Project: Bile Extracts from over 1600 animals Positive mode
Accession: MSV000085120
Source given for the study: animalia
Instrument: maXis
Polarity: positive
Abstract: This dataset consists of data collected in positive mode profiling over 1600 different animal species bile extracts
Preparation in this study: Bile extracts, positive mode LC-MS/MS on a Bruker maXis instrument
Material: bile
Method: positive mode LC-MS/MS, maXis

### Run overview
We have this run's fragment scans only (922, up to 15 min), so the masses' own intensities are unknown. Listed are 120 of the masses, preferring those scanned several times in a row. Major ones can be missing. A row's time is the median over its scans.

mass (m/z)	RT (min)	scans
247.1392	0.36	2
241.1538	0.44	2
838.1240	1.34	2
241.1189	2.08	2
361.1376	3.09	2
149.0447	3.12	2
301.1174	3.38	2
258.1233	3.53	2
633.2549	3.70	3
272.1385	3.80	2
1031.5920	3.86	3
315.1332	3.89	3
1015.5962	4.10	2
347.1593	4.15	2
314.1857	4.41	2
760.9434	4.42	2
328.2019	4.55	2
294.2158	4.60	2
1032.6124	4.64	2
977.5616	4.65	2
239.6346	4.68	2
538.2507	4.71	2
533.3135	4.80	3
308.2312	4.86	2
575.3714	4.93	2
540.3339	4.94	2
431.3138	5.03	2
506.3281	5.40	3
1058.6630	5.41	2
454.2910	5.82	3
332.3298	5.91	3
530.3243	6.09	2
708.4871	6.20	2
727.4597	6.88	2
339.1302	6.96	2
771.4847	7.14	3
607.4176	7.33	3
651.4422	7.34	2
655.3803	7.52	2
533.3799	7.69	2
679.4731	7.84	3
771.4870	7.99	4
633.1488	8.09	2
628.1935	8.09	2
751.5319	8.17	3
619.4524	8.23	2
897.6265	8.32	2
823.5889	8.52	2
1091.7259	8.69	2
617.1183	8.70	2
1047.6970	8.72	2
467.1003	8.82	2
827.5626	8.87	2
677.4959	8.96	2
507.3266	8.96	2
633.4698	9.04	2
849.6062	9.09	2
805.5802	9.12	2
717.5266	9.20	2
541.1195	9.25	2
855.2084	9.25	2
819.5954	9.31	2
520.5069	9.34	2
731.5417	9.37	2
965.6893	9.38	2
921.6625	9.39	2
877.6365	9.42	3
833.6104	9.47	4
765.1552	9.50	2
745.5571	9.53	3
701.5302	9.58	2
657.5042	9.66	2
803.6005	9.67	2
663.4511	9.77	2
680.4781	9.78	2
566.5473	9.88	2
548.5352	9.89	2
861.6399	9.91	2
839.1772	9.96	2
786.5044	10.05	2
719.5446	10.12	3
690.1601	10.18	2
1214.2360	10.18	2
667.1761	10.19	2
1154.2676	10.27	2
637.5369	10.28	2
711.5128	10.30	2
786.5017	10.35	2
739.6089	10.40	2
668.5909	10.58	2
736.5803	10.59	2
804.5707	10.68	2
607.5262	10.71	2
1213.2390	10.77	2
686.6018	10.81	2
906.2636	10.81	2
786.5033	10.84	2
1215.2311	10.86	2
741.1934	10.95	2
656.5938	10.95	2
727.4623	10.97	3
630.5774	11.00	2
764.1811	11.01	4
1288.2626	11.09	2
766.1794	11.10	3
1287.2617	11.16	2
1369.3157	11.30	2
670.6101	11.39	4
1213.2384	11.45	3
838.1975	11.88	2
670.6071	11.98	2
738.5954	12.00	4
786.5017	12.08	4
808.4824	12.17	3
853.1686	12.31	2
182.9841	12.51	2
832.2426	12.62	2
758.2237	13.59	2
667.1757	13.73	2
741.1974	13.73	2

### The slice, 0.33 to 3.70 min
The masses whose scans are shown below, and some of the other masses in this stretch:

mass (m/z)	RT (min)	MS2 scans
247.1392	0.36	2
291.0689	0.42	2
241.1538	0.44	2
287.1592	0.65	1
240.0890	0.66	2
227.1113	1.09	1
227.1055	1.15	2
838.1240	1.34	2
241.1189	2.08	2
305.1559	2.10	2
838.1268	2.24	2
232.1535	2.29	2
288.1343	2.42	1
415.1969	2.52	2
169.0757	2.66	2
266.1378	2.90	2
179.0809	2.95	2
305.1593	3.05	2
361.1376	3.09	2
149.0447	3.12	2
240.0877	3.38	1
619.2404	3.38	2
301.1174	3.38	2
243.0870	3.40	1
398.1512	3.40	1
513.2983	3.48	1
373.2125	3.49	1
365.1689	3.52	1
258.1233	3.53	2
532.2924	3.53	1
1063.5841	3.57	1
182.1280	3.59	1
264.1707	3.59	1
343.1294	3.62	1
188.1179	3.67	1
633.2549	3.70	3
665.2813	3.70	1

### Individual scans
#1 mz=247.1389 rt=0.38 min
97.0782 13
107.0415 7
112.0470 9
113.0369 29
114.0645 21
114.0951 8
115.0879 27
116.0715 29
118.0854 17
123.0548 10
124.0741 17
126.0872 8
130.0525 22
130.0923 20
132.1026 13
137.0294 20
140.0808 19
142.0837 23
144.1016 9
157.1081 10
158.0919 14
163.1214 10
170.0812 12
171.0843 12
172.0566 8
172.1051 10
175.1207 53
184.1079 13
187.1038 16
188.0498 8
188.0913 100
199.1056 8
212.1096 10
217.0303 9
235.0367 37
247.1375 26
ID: Best ion formula, uncertain: C9H19N4O4+. Estimated probability 0.54. Likely class: Carboxylic acids and derivatives.
Peak assignments: 118.0854: C5H12NO2+ | 123.0548: C6H7N2O+ | 124.0741: C5H8N4+• | 130.0525: C8H6N2+• | 132.1026: C6H14NO2+ | 140.0808: C6H10N3O+ | 144.1016: C7H14NO2+ | 157.1081: C6H13N4O+ (C3H6O3 lost) | 158.0919: C6H12N3O2+ (C3H7NO2 lost) | 170.0812: C8H12NO3+ (CH7N3O lost) | 184.1079: C8H14N3O2+ (CH5NO2 lost) | 188.0913: C8H14NO4+ (CH5N3 lost) | 247.1375: C9H19N4O4+ (precursor)
Possible structures for C9H18N4O4 [M+H]+ (probability): Octopine, CC(NC(CCCNC(=N)N)C(=O)O)C(=O)O 21% | 5-carbamimidamido-2-(2-carboxyethylamino)pentanoic acid, N=C(N)NCCCC(NCCC(=O)O)C(=O)O 7% | something else 72%

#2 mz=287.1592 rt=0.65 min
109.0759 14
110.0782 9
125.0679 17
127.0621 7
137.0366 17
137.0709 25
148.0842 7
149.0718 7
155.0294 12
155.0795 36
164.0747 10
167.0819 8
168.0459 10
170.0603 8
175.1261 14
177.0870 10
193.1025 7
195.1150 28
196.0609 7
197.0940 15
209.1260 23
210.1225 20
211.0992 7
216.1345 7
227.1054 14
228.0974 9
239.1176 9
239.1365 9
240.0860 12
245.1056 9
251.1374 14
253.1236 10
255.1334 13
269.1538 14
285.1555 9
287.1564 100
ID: Precursor loses CH4O to 255.1334, 2 H2O to 251.1374. Fragments with one fitting formula: 109.0759 C6H9N2+.

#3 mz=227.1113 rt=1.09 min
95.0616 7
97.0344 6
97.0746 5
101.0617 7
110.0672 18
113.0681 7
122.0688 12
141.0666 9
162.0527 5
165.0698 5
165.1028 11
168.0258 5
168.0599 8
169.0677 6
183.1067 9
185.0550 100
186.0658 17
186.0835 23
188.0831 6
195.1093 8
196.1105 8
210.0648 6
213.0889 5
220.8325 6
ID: Best ion formula, uncertain: C9H15N4O3+. A better scan would help confirm this. Much of the strong signal is not assigned to this ion.

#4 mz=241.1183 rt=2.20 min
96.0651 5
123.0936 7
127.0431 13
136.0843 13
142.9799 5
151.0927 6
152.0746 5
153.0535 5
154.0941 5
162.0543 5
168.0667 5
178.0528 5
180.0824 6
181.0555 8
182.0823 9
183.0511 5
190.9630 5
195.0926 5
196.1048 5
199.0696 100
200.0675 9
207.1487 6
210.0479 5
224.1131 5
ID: Tentative formulas, best first: C11H17N2O4+, score 0.10.

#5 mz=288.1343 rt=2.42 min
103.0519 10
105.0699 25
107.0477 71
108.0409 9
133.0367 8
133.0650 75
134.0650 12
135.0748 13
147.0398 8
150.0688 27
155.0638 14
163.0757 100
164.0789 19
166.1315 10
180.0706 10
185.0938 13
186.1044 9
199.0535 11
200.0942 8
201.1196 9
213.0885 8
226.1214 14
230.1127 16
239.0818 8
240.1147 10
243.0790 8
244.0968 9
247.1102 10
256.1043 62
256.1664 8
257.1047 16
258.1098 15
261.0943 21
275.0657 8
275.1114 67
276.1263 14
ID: Best ion formula, uncertain: C15H18N3O3+. A better scan would help confirm this.

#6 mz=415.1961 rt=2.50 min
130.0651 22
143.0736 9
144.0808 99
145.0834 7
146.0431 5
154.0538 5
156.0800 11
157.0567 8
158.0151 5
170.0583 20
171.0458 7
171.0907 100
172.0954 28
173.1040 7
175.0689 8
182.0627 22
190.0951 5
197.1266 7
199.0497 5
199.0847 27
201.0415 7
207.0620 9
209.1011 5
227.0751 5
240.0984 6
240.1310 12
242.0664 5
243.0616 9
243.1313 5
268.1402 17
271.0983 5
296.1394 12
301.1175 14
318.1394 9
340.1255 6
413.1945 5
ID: Fragments with one fitting formula: 156.0800 C11H10N+, 144.0808 C10H10N+, 130.0651 C9H8N+. Often a marker: 130.0651 (indole methylene); isomers are possible.

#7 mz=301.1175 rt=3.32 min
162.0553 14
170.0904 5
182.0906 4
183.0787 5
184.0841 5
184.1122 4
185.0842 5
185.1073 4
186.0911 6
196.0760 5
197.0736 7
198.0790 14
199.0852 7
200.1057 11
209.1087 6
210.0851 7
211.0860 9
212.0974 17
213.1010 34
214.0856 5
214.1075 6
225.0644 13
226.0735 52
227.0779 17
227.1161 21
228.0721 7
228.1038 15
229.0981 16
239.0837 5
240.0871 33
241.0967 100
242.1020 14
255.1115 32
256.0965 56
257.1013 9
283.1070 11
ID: Composition C16H17N2O4+; not identified further. Estimated probability 1.00.
Peak assignments: 162.0553: C9H8NO2+ | 183.0787: C13H11O+ | 184.1122: C13H14N+ | 185.1073: C12H13N2+ | 186.0911: C12H12NO+ | 196.0760: C13H10NO+ | 198.0790: C12H10N2O+• | 200.1057: C13H14NO+ | 211.0860: C13H11N2O+ (C3H6O3 lost) | 213.1010: C13H13N2O+ (C3H4O3 lost) | 214.0856: C13H12NO2+ (C3H5NO2 lost) | 225.0644: C13H9N2O2+ (C3H8O2 lost) | 226.0735: C13H10N2O2+• | 227.1161: C14H15N2O+ (C2H2O3 lost) | 229.0981: C13H13N2O2+ (C3H4O2 lost) | 240.0871: C14H12N2O2+• | 241.0967: C14H13N2O2+ (C2H4O2 lost) | 255.1115: C15H15N2O2+ (CH2O2 lost) | 256.0965: C15H14NO3+ (CH3NO lost) | 283.1070: C16H15N2O3+ (H2O lost)

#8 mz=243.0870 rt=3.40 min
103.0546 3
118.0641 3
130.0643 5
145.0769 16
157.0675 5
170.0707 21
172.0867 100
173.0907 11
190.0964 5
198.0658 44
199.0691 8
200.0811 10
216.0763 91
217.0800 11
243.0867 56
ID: [M+H]+, C12H10N4O2, Cc1cc2nc3[nH]c(=O)[nH]c(=O)c3nc2cc1C, lumichrome [level 2]. Class: Pteridines and derivatives.
Peak assignments: 103.0546: C8H7+ | 118.0641: C8H8N+ | 130.0643: C9H8N+ | 170.0707: C10H8N3+ (C2H3NO2 lost) | 172.0867: C10H10N3+ (C2HNO2 lost) | 198.0658: C11H8N3O+ (CH3NO lost) | 200.0811: C11H10N3O+ (HNCO lost) | 216.0763: C11H10N3O2+ (HCN lost) | 243.0867: C12H11N4O2+ (precursor)

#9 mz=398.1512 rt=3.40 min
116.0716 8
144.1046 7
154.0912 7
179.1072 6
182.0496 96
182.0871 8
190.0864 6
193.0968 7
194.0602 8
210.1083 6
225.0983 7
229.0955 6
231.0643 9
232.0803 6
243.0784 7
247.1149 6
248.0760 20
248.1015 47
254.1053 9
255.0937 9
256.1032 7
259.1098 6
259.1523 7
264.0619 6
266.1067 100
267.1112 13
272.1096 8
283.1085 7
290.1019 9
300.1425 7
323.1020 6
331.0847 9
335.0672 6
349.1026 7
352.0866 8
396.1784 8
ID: Best ion formula, uncertain: C16H24N5O5S+. A better scan would help confirm this. Estimated probability 0.72.
Peak assignments: 179.1072: C11H15O2+ | 182.0496: C6H8N5S+ | 190.0864: C11H12NO2+ | 193.0968: C10H13N2O2+ | 210.1083: C6H16N3O5+ | 225.0983: C9H13N4O3+ | 231.0643: C13H11O4+ | 243.0784: C10H15N2O3S+ | 248.0760: C10H10N5O3+ | 248.1015: C12H14N3O3+ | 255.0937: C15H15N2S+ | 256.1032: C9H14N5O4+ | 259.1098: C11H19N2O3S+ | 264.0619: C11H10N3O5+ | 266.1067: C11H16N5OS+ | 331.0847: C15H15N4O3S+
Possible structures for C16H23N5O5S [M+H]+ (probability): 2-Methylthioribosyl-trans-zeatin, CSc1nc(NCC=C(C)CO)c2ncn(C3OC(CO)C(O)C3O)c2n1 25% | CSc1nc(NC(O)C=C(C)C)c2ncn(C3OC(CO)C(O)C3O)c2n1 5% | C=C(C)CC(O)Nc1nc(SC)nc2c1ncn2C1OC(CO)C(O)C1O 3% | something else 67%

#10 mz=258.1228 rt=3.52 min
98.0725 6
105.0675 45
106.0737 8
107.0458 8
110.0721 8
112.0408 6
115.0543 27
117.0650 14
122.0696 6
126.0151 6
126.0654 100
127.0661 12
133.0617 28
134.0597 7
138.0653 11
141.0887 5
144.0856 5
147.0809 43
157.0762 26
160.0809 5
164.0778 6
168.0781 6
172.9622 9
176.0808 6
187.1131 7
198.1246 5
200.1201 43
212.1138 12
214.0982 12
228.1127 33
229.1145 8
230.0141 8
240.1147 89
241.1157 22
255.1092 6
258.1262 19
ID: C14H16N3O2+; most likely C14H15N3O2 as [M+H]+. No structure assigned.

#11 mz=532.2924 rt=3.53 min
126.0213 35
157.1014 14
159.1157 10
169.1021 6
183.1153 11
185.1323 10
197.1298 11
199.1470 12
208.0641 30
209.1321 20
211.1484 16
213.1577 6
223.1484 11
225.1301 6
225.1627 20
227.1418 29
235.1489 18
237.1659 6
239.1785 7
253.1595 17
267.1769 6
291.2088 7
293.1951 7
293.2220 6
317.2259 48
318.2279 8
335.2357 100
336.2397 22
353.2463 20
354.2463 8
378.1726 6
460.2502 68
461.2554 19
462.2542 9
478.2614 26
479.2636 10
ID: C26H46NO8S+; most likely C26H45NO8S as [M+H]+. No structure assigned. Estimated probability 0.99. Likely class: Steroids and steroid derivatives.
Peak assignments: 126.0213: C2H8NO3S+ | 157.1014: C12H13+ | 159.1157: C12H15+ | 183.1153: C14H15+ | 185.1323: C14H17+ | 199.1470: C15H19+ | 208.0641: C7H14NO4S+ | 209.1321: C16H17+ | 211.1484: C16H19+ | 223.1484: C17H19+ | 225.1301: C13H21OS+ | 225.1627: C17H21+ | 227.1418: C16H19O+ | 235.1489: C18H19+ | 237.1659: C15H25S+ | 239.1785: C18H23+ | 253.1595: C18H21O+ | 267.1769: C16H27OS+ | 291.2088: C22H27+ | 293.1951: C14H29O6+ | 317.2259: C24H29+ | 335.2357: C24H31O+ | 353.2463: C24H33O2+ | 460.2502: C26H38NO4S+ | 478.2614: C26H40NO5S+ (3 H2O lost)
Possible structures for C26H45NO8S [M+H]+ (probability): CC(CCC(=O)NCCS(=O)(=O)O)C1CCC2(O)C3C(O)CC4CC(O)CC(O)C4(C)C3CCC12C 4% | CC(CCC(=O)NCCS(=O)(=O)O)C1CCC2C3C(O)C(O)C4CC(O)CCC4(C)C3CC(O)C12C (in silico) 3% | CC(CCC(=O)NCCS(=O)(=O)O)C1CCC2C3C(O)CC4CC(O)CC(O)C4(C)C3CC(O)C12C (in silico) 3% | something else 90%

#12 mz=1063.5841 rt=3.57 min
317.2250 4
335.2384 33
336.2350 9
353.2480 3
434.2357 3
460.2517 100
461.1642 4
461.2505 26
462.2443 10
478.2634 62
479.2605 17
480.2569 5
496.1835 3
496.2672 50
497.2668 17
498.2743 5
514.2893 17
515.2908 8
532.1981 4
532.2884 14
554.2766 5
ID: Appears at about the same time as scan 11, and together they fit one molecule, C26H45NO8S, as [M+H]+ there and [2M+H]+ here. The ion is then C52H91N2O16S2+.

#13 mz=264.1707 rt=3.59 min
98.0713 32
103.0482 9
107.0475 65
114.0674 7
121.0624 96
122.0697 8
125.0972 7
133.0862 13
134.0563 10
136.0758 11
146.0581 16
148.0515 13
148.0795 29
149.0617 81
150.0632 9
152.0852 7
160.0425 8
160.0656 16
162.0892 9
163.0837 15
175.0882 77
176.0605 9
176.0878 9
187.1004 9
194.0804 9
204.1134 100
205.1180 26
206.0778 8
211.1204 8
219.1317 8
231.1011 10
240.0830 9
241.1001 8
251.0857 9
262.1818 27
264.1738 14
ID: Fragments with one fitting formula: 136.0758 C8H10NO+.

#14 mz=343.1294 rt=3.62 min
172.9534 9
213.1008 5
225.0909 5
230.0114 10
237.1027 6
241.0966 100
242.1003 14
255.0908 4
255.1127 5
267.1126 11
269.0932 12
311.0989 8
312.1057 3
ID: C18H19N2O5+; most likely C18H18N2O5 as [M+H]+. No structure assigned. Estimated probability 0.78.
Peak assignments: 213.1008: C13H13N2O+ | 225.0909: C15H13O2+ | 237.1027: C15H13N2O+ | 241.0966: C14H13N2O2+ | 255.1127: C15H15N2O2+ (C3H4O3 lost) | 267.1126: C16H15N2O2+ (C2H4O3 lost) | 269.0932: C15H13N2O3+ (C3H6O2 lost)
Possible structures for C18H18N2O5 [M+H]+ (probability): COC(=O)C1=C(N)N(C)c2ccccc2C12C(=O)OC(C)=C2C(C)=O 7% | COC(=O)C1=C(N)OC(C)=C(C(C)=O)C12C(=O)N(C)c1ccccc12 6% | something else 87%

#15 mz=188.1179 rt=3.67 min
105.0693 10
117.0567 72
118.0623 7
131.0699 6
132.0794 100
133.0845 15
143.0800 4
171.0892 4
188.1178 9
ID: C11H14N3+; most likely C11H13N3 as [M+H]+. No structure assigned. A better scan would help confirm this. Estimated probability 0.72.
Peak assignments: 105.0693: C8H9+ (C3H5N3 lost) | 117.0567: C8H7N+• | 132.0794: C9H10N+ (C2H4N2 lost) | 188.1178: C11H14N3+ (precursor)
Possible structures for C11H13N3 [M+H]+ (probability): Imafen, c1ccc(C2CN=C3NCCN32)cc1 34% | 1-methyl-3,5-dihydro-2H-imidazo[2,1-b]quinazoline, CN1CCN2Cc3ccccc3N=C12 3% | something else 63%

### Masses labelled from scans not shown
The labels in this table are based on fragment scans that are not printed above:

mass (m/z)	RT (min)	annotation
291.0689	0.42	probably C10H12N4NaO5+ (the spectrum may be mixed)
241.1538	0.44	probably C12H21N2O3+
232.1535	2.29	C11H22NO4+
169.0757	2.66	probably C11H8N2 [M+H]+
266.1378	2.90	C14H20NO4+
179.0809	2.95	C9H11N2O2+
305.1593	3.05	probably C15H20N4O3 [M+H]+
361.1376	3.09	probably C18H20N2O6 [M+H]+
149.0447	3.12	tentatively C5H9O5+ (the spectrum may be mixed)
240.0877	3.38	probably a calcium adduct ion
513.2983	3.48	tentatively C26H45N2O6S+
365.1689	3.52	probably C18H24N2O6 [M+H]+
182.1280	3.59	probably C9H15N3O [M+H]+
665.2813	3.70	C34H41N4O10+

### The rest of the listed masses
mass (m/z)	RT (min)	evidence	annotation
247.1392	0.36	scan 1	tentatively C9H19N4O4+
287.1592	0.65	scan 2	unlabelled
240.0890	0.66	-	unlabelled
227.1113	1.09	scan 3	tentatively C9H15N4O3+ (the spectrum may be mixed)
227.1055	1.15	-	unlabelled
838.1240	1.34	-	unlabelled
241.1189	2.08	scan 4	unlabelled
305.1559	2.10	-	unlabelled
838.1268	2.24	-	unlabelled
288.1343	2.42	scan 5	tentatively C15H18N3O3+
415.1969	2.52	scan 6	unlabelled
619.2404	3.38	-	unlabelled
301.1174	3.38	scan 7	C16H17N2O4+
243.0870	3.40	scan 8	putatively lumichrome, C12H10N4O2 [M+H]+
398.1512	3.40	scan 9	tentatively C16H24N5O5S+
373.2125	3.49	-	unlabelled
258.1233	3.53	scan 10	probably C14H15N3O2 [M+H]+
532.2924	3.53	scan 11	probably C26H45NO8S [M+H]+
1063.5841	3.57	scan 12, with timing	probably [2M+H]+ of the molecule that gives 532.2924 (C26H45NO8S)
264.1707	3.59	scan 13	unlabelled
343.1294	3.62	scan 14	probably C18H18N2O5 [M+H]+
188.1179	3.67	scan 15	probably C11H13N3 [M+H]+
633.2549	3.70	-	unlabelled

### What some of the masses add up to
- At 3.53 min, 2 masses probably come from one molecule, C26H45NO8S: 532.2924 [M+H]+ and 1063.5841 [2M+H]+.